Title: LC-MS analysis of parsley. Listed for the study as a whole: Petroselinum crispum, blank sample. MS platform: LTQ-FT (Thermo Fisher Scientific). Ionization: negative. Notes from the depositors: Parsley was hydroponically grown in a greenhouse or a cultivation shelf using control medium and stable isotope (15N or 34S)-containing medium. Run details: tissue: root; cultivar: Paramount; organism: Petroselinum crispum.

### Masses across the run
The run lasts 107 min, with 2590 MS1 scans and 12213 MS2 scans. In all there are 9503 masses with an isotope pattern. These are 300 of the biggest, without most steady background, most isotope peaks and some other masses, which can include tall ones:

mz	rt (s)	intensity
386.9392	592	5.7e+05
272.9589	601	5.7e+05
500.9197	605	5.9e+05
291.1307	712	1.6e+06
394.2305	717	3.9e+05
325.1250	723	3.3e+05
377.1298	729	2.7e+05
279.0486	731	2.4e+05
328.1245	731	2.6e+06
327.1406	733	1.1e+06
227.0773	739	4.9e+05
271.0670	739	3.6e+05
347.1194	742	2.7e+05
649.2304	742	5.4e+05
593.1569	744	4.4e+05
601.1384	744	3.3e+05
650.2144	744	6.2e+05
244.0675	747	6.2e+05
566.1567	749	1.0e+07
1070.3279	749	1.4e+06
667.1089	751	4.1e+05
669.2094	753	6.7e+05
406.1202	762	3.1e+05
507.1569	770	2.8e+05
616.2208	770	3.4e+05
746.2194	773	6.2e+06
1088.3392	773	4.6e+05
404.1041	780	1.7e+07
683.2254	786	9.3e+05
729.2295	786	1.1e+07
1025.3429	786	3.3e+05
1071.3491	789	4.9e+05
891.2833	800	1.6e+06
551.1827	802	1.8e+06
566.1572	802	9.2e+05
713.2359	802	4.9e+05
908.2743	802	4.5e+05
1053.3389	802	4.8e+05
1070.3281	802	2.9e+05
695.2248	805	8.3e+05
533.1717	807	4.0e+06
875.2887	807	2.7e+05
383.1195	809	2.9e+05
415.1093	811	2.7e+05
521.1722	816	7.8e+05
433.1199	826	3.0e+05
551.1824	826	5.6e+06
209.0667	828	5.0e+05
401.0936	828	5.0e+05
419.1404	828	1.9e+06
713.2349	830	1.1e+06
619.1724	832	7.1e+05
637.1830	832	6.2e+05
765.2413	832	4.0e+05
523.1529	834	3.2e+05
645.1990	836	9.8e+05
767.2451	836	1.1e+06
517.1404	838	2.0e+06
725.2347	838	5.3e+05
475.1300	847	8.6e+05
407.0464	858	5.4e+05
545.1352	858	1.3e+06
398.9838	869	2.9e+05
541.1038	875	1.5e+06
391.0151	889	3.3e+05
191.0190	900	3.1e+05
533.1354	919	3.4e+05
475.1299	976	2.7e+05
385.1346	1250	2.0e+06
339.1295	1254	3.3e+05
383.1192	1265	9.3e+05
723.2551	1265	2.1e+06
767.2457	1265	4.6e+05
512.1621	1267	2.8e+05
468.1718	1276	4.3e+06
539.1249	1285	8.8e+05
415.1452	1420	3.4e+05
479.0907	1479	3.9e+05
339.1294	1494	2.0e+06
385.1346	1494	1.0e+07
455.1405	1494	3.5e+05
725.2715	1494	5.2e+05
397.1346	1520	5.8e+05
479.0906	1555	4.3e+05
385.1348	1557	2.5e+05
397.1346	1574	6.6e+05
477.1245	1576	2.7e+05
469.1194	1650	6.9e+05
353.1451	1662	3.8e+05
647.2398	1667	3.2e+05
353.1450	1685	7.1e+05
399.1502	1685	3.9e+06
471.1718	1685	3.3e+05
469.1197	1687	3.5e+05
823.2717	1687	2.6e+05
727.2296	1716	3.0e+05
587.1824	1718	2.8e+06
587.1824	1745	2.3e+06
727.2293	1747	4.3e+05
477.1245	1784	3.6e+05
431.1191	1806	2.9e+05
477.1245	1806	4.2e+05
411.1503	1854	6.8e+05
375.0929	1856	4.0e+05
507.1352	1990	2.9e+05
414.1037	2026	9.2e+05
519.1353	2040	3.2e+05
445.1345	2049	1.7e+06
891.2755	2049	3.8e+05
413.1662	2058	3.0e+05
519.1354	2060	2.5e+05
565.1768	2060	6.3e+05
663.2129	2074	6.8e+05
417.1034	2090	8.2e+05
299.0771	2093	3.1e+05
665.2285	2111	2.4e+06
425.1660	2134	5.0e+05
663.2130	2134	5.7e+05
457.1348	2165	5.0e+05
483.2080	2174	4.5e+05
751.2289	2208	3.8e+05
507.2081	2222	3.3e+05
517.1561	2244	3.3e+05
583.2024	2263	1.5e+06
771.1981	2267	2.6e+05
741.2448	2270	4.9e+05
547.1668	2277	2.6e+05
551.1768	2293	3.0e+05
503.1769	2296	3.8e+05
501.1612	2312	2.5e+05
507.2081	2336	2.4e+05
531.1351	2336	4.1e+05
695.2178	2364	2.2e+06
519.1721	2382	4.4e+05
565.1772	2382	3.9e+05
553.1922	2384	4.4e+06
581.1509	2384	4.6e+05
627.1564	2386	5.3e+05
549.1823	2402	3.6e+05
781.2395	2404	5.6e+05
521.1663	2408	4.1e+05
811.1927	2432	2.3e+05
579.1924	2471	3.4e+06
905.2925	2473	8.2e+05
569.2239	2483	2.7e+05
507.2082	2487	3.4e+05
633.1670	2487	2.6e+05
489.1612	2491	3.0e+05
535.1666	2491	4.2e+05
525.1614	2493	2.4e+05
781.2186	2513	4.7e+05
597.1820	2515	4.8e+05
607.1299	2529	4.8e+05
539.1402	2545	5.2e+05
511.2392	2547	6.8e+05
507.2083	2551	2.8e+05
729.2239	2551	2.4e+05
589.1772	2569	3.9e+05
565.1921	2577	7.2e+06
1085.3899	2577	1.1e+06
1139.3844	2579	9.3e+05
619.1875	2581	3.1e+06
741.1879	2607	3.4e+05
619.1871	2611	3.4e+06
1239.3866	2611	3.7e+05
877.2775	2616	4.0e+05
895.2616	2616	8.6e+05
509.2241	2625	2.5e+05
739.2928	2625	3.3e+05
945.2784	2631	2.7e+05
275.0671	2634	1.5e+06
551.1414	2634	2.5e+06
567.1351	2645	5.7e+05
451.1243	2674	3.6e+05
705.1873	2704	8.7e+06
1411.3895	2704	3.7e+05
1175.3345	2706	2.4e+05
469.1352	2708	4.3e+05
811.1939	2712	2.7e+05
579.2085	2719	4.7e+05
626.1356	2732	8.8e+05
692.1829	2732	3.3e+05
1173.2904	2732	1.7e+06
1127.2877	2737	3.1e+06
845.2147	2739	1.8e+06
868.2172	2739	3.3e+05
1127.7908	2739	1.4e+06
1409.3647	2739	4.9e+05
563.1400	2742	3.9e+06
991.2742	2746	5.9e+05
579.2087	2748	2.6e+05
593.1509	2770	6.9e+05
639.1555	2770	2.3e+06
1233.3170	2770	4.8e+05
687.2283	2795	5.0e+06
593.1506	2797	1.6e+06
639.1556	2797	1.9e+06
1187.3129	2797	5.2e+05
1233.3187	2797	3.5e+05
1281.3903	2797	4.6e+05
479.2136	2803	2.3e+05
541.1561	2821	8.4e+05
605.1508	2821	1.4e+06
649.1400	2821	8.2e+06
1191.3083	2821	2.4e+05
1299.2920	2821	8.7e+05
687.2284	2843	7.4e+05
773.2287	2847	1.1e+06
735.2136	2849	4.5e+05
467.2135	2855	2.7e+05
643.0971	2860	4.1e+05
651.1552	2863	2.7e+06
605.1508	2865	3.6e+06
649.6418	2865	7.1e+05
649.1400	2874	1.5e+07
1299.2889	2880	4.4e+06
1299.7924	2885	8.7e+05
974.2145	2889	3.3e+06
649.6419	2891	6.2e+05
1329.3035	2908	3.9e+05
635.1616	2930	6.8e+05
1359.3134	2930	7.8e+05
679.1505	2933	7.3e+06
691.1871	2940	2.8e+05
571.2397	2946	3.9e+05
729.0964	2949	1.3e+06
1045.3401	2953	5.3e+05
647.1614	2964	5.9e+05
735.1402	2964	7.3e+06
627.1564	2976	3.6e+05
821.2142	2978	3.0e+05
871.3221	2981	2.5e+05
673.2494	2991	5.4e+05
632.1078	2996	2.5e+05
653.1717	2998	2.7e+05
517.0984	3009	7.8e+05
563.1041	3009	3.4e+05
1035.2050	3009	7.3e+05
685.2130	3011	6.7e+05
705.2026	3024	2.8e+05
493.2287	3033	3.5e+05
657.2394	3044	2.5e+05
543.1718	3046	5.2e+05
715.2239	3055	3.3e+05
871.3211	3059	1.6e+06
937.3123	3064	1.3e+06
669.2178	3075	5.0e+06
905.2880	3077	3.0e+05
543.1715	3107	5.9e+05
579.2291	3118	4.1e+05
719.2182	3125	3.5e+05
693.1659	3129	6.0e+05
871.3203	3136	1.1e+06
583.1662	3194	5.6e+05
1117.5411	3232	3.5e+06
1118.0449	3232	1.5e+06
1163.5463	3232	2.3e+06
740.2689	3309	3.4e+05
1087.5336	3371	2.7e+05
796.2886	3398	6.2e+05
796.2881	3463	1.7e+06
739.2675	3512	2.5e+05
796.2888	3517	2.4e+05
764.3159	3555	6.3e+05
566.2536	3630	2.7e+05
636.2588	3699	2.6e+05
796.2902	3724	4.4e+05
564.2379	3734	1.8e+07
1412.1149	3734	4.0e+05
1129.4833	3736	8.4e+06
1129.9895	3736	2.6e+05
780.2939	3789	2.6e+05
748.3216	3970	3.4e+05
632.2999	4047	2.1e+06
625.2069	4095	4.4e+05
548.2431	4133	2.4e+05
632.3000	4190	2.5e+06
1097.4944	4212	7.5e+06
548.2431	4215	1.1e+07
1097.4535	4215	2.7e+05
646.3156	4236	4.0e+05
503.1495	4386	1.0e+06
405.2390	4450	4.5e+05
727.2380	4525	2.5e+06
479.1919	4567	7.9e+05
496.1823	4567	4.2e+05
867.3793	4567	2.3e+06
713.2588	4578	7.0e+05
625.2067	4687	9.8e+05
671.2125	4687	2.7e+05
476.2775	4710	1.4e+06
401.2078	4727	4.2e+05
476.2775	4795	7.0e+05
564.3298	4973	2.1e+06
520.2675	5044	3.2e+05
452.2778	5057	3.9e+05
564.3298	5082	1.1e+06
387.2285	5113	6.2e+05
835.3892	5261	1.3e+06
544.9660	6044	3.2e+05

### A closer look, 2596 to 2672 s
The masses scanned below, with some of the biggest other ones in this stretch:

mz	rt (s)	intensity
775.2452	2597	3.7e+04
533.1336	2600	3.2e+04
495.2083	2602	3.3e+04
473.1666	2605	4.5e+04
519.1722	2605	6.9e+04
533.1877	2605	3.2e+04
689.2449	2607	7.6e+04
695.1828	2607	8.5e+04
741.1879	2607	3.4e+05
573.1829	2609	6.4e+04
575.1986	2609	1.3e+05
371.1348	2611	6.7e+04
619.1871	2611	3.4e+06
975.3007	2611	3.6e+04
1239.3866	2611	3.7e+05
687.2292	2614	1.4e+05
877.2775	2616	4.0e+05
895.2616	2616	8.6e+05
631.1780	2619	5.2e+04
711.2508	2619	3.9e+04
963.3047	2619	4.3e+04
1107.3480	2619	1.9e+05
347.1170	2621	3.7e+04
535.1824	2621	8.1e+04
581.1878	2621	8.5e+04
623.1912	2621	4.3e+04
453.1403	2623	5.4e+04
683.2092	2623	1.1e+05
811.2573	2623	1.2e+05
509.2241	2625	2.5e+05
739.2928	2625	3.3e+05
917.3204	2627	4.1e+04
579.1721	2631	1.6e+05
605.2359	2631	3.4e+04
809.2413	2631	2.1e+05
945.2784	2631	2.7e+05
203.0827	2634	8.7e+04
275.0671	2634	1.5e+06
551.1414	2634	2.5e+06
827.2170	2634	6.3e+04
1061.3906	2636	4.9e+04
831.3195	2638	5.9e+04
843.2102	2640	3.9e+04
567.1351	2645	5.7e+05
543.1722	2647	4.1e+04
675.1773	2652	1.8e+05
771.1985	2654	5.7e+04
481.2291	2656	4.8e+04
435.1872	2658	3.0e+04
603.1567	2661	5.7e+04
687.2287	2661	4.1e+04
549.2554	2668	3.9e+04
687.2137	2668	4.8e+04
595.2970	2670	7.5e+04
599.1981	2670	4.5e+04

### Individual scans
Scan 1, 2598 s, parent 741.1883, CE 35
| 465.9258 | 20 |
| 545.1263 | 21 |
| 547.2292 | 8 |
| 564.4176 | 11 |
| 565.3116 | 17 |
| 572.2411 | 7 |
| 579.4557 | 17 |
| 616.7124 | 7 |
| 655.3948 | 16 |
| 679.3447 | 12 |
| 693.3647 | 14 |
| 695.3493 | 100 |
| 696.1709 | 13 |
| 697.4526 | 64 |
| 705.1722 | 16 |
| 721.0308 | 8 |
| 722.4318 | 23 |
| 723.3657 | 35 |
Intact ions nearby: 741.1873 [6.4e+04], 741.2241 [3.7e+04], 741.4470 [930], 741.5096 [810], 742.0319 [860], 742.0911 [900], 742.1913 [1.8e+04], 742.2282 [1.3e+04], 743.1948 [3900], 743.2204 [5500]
Ion formula probably C32H37O20-. This scan alone may not settle the call. Much of the strong signal is not assigned to this ion.

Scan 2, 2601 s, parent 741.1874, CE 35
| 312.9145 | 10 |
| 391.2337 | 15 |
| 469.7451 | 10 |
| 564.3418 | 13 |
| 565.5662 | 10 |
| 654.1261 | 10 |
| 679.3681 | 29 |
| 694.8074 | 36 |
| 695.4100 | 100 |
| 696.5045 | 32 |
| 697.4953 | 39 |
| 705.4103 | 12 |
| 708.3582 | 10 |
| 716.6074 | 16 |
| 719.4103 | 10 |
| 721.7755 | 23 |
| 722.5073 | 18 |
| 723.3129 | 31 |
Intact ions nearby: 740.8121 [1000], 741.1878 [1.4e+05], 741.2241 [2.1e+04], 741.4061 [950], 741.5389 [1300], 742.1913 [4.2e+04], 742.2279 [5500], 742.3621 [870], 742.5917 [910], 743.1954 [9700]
Ion formula probably C32H37O20-. Much of the strong signal is not assigned to this ion.

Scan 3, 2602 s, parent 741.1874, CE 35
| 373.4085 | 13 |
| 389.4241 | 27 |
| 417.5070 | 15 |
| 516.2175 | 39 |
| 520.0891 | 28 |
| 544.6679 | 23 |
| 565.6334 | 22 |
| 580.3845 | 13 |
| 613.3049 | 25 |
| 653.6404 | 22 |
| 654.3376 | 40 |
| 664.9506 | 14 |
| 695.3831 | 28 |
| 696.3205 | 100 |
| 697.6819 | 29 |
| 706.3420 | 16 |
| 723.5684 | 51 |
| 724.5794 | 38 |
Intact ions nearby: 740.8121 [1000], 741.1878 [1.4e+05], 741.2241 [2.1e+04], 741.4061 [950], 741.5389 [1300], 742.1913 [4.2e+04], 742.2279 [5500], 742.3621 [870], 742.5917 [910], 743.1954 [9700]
Ion formula probably C32H37O20-. Much of the strong signal is not assigned to this ion.

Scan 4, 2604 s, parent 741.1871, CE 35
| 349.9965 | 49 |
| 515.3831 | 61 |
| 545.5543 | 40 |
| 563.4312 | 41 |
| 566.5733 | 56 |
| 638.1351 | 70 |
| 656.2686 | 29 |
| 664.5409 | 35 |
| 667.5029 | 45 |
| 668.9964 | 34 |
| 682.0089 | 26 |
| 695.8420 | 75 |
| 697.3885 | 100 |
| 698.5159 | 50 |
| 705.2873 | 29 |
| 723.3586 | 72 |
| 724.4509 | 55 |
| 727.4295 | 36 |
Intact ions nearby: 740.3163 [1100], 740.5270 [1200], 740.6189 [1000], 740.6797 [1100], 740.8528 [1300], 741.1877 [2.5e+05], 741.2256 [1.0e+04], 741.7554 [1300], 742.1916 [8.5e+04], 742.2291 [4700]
Ion formula probably C32H37O20-. Much of the strong signal is not assigned to this ion.

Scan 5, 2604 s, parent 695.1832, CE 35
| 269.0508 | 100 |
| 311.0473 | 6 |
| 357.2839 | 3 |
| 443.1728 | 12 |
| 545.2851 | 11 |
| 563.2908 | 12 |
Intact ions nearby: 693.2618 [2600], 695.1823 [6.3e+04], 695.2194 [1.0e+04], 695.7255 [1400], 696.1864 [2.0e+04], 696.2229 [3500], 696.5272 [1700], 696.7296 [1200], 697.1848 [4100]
Ion formula probably C31H35O18-. Estimated probability 0.65.
Peak formulas, by exact mass: m/z 443.1728 C24H27O8- | m/z 269.0508 C8H13O10-

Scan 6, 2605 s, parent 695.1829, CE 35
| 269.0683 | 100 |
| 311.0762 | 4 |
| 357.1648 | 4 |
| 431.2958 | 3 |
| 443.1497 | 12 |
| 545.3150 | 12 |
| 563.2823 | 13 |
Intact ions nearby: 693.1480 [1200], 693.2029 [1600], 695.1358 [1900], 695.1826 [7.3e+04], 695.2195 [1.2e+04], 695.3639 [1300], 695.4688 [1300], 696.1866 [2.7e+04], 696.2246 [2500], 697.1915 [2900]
Ion formula probably C31H35O18-. Another ion of the same compound would help confirm this.

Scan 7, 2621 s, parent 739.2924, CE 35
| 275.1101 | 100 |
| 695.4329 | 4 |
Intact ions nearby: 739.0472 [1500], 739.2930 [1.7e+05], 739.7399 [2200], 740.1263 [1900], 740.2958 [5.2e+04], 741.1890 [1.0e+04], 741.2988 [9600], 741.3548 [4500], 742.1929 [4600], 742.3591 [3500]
Ranked ion formulas (unconfirmed): C34H47N2O16- 0.45.

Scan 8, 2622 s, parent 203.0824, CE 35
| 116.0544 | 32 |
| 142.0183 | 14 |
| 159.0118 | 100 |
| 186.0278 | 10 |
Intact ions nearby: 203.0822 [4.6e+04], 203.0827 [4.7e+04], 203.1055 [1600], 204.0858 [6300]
Ion formula probably C11H11N2O2-. Much of the strong signal is not assigned to this ion. The spectrum may be mixed.

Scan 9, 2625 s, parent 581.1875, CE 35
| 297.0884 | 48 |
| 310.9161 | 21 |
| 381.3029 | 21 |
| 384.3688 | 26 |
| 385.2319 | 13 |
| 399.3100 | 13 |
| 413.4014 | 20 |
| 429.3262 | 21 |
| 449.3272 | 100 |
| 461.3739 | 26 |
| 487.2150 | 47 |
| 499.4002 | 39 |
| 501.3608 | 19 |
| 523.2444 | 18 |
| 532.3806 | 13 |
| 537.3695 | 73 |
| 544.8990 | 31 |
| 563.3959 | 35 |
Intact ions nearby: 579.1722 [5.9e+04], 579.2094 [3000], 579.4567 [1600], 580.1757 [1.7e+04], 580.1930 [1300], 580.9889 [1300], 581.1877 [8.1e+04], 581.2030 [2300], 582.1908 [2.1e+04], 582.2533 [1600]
Ion formula probably C27H33O14-. Much of the strong signal is not assigned to this ion.

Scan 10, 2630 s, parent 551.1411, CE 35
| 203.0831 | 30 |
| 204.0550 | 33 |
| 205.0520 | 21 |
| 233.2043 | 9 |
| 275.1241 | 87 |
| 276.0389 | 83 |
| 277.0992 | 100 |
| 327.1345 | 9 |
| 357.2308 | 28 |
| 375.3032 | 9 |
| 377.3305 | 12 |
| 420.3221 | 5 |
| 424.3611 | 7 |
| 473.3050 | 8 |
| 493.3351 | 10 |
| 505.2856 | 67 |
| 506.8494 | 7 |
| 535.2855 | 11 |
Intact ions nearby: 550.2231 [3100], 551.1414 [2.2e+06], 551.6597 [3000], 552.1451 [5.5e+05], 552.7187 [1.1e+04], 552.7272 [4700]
Ranked ion formulas (unconfirmed): C26H23N4O10- 0.10.

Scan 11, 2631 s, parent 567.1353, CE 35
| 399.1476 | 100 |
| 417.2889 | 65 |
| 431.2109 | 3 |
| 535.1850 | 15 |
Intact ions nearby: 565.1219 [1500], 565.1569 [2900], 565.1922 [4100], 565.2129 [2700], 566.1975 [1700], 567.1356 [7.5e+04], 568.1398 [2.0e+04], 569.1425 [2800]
Ion formula C25H27O15-; adduct and structure open. This scan alone may not settle the call.

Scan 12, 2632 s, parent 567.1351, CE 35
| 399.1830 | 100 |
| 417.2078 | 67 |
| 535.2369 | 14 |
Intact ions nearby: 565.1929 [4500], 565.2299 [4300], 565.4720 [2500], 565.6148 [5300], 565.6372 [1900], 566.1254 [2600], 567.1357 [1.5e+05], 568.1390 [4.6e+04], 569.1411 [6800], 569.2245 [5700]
Ion C25H27O15-, likely [M-H]- of C25H28O15; structure open. This scan alone may not settle the call. Estimated probability 0.87.
Ranked candidates for C25H28O15 [M-H]-: COc1cc(C(=O)OCC2(O)COC(OC3C(Oc4ccc(O)c(C(=O)O)c4)OCC(O)C3O)C2O)ccc1O 0.12 | other 0.88

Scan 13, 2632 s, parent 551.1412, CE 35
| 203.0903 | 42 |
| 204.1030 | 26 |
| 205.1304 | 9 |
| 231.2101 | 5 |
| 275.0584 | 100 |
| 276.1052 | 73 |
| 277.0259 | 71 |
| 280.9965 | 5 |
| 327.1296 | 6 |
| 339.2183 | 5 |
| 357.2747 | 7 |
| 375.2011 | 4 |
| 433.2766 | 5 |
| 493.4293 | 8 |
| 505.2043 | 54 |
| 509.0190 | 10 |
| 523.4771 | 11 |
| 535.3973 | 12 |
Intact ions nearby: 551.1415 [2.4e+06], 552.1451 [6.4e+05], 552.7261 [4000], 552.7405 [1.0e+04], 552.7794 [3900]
Ranked ion formulas (unconfirmed): C26H23N4O10- 0.13.

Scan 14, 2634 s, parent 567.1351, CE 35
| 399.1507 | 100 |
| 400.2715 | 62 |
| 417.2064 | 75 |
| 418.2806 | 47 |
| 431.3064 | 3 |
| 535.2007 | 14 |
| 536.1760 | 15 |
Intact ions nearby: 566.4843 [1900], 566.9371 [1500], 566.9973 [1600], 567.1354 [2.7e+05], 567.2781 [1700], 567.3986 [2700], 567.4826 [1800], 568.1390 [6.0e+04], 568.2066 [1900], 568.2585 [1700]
Ion formula C25H27O15-; adduct and structure open. This scan alone may not settle the call. Much of the strong signal is not assigned to this ion.

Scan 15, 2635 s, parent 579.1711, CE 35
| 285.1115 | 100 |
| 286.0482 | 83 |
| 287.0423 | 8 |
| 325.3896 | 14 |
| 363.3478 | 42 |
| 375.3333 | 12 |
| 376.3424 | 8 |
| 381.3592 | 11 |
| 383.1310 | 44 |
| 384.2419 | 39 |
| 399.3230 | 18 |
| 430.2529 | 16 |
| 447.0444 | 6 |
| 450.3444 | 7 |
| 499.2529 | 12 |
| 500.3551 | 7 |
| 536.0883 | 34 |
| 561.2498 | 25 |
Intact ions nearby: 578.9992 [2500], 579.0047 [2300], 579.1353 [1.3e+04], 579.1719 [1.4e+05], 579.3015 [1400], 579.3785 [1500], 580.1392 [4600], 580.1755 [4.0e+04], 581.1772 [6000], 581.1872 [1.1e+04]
Ion formula probably C27H31O14-.

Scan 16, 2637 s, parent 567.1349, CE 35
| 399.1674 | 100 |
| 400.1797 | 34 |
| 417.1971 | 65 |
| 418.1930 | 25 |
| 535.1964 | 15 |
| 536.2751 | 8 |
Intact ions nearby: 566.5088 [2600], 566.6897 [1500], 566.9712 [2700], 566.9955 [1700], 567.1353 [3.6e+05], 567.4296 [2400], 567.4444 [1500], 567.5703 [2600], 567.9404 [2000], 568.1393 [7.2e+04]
Ion formula C25H27O15-; adduct and structure open. This scan alone may not settle the call. Much of the strong signal is not assigned to this ion.

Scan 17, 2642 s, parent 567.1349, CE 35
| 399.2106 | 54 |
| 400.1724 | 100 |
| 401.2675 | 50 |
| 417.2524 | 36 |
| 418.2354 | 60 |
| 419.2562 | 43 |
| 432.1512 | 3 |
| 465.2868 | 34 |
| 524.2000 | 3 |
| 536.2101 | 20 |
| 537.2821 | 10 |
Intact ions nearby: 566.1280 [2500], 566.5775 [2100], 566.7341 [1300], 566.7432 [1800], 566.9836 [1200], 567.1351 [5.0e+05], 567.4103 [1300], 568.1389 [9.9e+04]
Ion formula C25H27O15-; adduct and structure open. This scan alone may not settle the call. Much of the strong signal is not assigned to this ion.

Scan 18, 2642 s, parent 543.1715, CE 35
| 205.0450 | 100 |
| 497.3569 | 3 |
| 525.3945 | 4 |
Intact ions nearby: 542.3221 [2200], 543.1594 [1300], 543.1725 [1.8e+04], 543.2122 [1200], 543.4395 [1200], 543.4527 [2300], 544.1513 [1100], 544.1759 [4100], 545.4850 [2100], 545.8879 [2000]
Ion formula probably C24H31O14-. Much of the strong signal is not assigned to this ion.

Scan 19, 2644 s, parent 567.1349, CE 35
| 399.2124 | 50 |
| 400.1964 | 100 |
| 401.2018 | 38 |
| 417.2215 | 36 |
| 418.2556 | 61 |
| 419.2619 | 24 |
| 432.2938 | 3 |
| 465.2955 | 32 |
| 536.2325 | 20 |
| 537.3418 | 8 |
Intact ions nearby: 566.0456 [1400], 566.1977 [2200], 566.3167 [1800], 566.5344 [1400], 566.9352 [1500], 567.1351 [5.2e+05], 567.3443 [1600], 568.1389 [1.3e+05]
Ion formula C25H27O15-; adduct and structure open. This scan alone may not settle the call. Much of the strong signal is not assigned to this ion.

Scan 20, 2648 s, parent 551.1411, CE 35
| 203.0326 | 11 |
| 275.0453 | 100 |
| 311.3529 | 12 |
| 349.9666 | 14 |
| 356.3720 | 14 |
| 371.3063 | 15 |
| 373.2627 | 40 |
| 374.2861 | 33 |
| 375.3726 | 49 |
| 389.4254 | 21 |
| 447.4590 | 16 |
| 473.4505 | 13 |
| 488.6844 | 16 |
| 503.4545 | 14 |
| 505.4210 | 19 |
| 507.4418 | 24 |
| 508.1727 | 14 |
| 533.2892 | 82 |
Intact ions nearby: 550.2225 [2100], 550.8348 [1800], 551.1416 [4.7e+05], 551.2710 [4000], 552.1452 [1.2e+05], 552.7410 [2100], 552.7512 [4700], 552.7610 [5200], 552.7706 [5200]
Ion formula probably C25H27O14-. This scan alone may not settle the call. Much of the strong signal is not assigned to this ion.

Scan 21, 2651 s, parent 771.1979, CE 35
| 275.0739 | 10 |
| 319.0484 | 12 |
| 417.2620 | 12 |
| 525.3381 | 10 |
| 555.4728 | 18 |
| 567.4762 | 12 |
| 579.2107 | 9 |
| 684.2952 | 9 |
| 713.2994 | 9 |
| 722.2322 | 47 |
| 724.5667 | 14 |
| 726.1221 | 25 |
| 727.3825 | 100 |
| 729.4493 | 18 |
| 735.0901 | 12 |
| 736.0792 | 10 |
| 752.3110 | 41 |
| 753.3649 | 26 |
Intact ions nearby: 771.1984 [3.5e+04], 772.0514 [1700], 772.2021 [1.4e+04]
Ion formula probably C33H39O21-. Much of the strong signal is not assigned to this ion.

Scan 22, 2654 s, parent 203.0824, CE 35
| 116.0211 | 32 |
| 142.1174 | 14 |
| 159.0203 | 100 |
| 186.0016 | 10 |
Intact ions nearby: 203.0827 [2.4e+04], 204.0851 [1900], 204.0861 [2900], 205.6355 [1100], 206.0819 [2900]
Ion C11H11N2O2-, likely [M-H]- of C11H12N2O2; structure open. Estimated probability 0.96.

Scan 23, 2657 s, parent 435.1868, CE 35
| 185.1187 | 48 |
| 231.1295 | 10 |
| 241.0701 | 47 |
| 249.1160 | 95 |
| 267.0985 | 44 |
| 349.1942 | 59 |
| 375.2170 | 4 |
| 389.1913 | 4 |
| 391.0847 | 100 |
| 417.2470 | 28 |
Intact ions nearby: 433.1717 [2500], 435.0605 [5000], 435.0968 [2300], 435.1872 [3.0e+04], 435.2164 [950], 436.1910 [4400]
Ion formula probably C19H31O11-. Another ion of the same compound would help confirm this. Much of the strong signal is not assigned to this ion.

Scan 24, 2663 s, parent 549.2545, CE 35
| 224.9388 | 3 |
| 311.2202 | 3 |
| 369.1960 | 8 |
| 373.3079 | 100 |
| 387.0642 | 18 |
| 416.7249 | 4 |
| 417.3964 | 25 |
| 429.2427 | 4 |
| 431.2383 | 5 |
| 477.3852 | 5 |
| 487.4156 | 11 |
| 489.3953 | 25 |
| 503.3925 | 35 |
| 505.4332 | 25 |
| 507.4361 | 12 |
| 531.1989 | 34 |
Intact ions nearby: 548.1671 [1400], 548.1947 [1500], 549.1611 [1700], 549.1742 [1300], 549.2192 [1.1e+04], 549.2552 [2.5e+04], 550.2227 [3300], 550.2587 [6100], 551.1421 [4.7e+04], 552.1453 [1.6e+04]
Ion formula probably C25H41O13-. Much of the strong signal is not assigned to this ion.

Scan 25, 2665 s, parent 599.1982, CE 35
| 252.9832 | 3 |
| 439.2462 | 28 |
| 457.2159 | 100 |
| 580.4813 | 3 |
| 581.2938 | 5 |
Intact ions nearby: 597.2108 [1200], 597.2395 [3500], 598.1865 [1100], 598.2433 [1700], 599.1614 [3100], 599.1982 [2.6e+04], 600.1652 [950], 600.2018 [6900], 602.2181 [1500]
Ion formula probably C27H35O15-. This scan alone may not settle the call. Much of the strong signal is not assigned to this ion.

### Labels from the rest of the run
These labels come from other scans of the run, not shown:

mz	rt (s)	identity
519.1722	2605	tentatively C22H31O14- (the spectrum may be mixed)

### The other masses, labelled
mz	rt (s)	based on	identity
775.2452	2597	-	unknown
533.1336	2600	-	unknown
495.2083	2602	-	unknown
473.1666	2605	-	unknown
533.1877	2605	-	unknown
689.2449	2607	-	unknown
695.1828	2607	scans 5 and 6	tentatively C31H35O18-
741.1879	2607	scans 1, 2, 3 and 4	tentatively C32H37O20- (the spectrum may be mixed)
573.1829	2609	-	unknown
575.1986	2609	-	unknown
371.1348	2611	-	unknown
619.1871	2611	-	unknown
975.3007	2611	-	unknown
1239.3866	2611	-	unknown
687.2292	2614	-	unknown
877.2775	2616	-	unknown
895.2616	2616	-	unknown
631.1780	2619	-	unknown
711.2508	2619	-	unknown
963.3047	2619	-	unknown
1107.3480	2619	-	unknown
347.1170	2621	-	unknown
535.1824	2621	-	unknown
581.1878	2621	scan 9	tentatively C27H33O14- (the spectrum may be mixed)
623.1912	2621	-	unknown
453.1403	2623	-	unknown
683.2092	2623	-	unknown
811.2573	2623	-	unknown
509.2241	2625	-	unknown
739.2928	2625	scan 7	unknown
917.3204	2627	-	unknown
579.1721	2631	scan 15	tentatively C27H31O14-
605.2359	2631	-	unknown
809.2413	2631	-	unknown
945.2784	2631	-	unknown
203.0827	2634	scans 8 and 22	probably C11H12N2O2 [M-H]-
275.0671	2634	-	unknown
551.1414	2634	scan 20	tentatively C25H27O14- (the spectrum may be mixed)
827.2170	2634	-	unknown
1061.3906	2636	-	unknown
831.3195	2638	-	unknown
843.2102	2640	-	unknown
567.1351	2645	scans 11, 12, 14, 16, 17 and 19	probably C25H28O15 [M-H]-
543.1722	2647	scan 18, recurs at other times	tentatively C24H31O14- (the spectrum may be mixed) (perhaps background, or a peak's tail)
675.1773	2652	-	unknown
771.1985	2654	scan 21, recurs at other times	tentatively C33H39O21- (the spectrum may be mixed) (perhaps background, or a peak's tail)
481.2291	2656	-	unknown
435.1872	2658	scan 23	tentatively C19H31O11- (the spectrum may be mixed)
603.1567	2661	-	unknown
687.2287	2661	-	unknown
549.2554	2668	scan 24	tentatively C25H41O13- (the spectrum may be mixed)
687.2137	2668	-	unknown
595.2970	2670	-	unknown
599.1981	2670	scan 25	tentatively C27H35O15- (the spectrum may be mixed)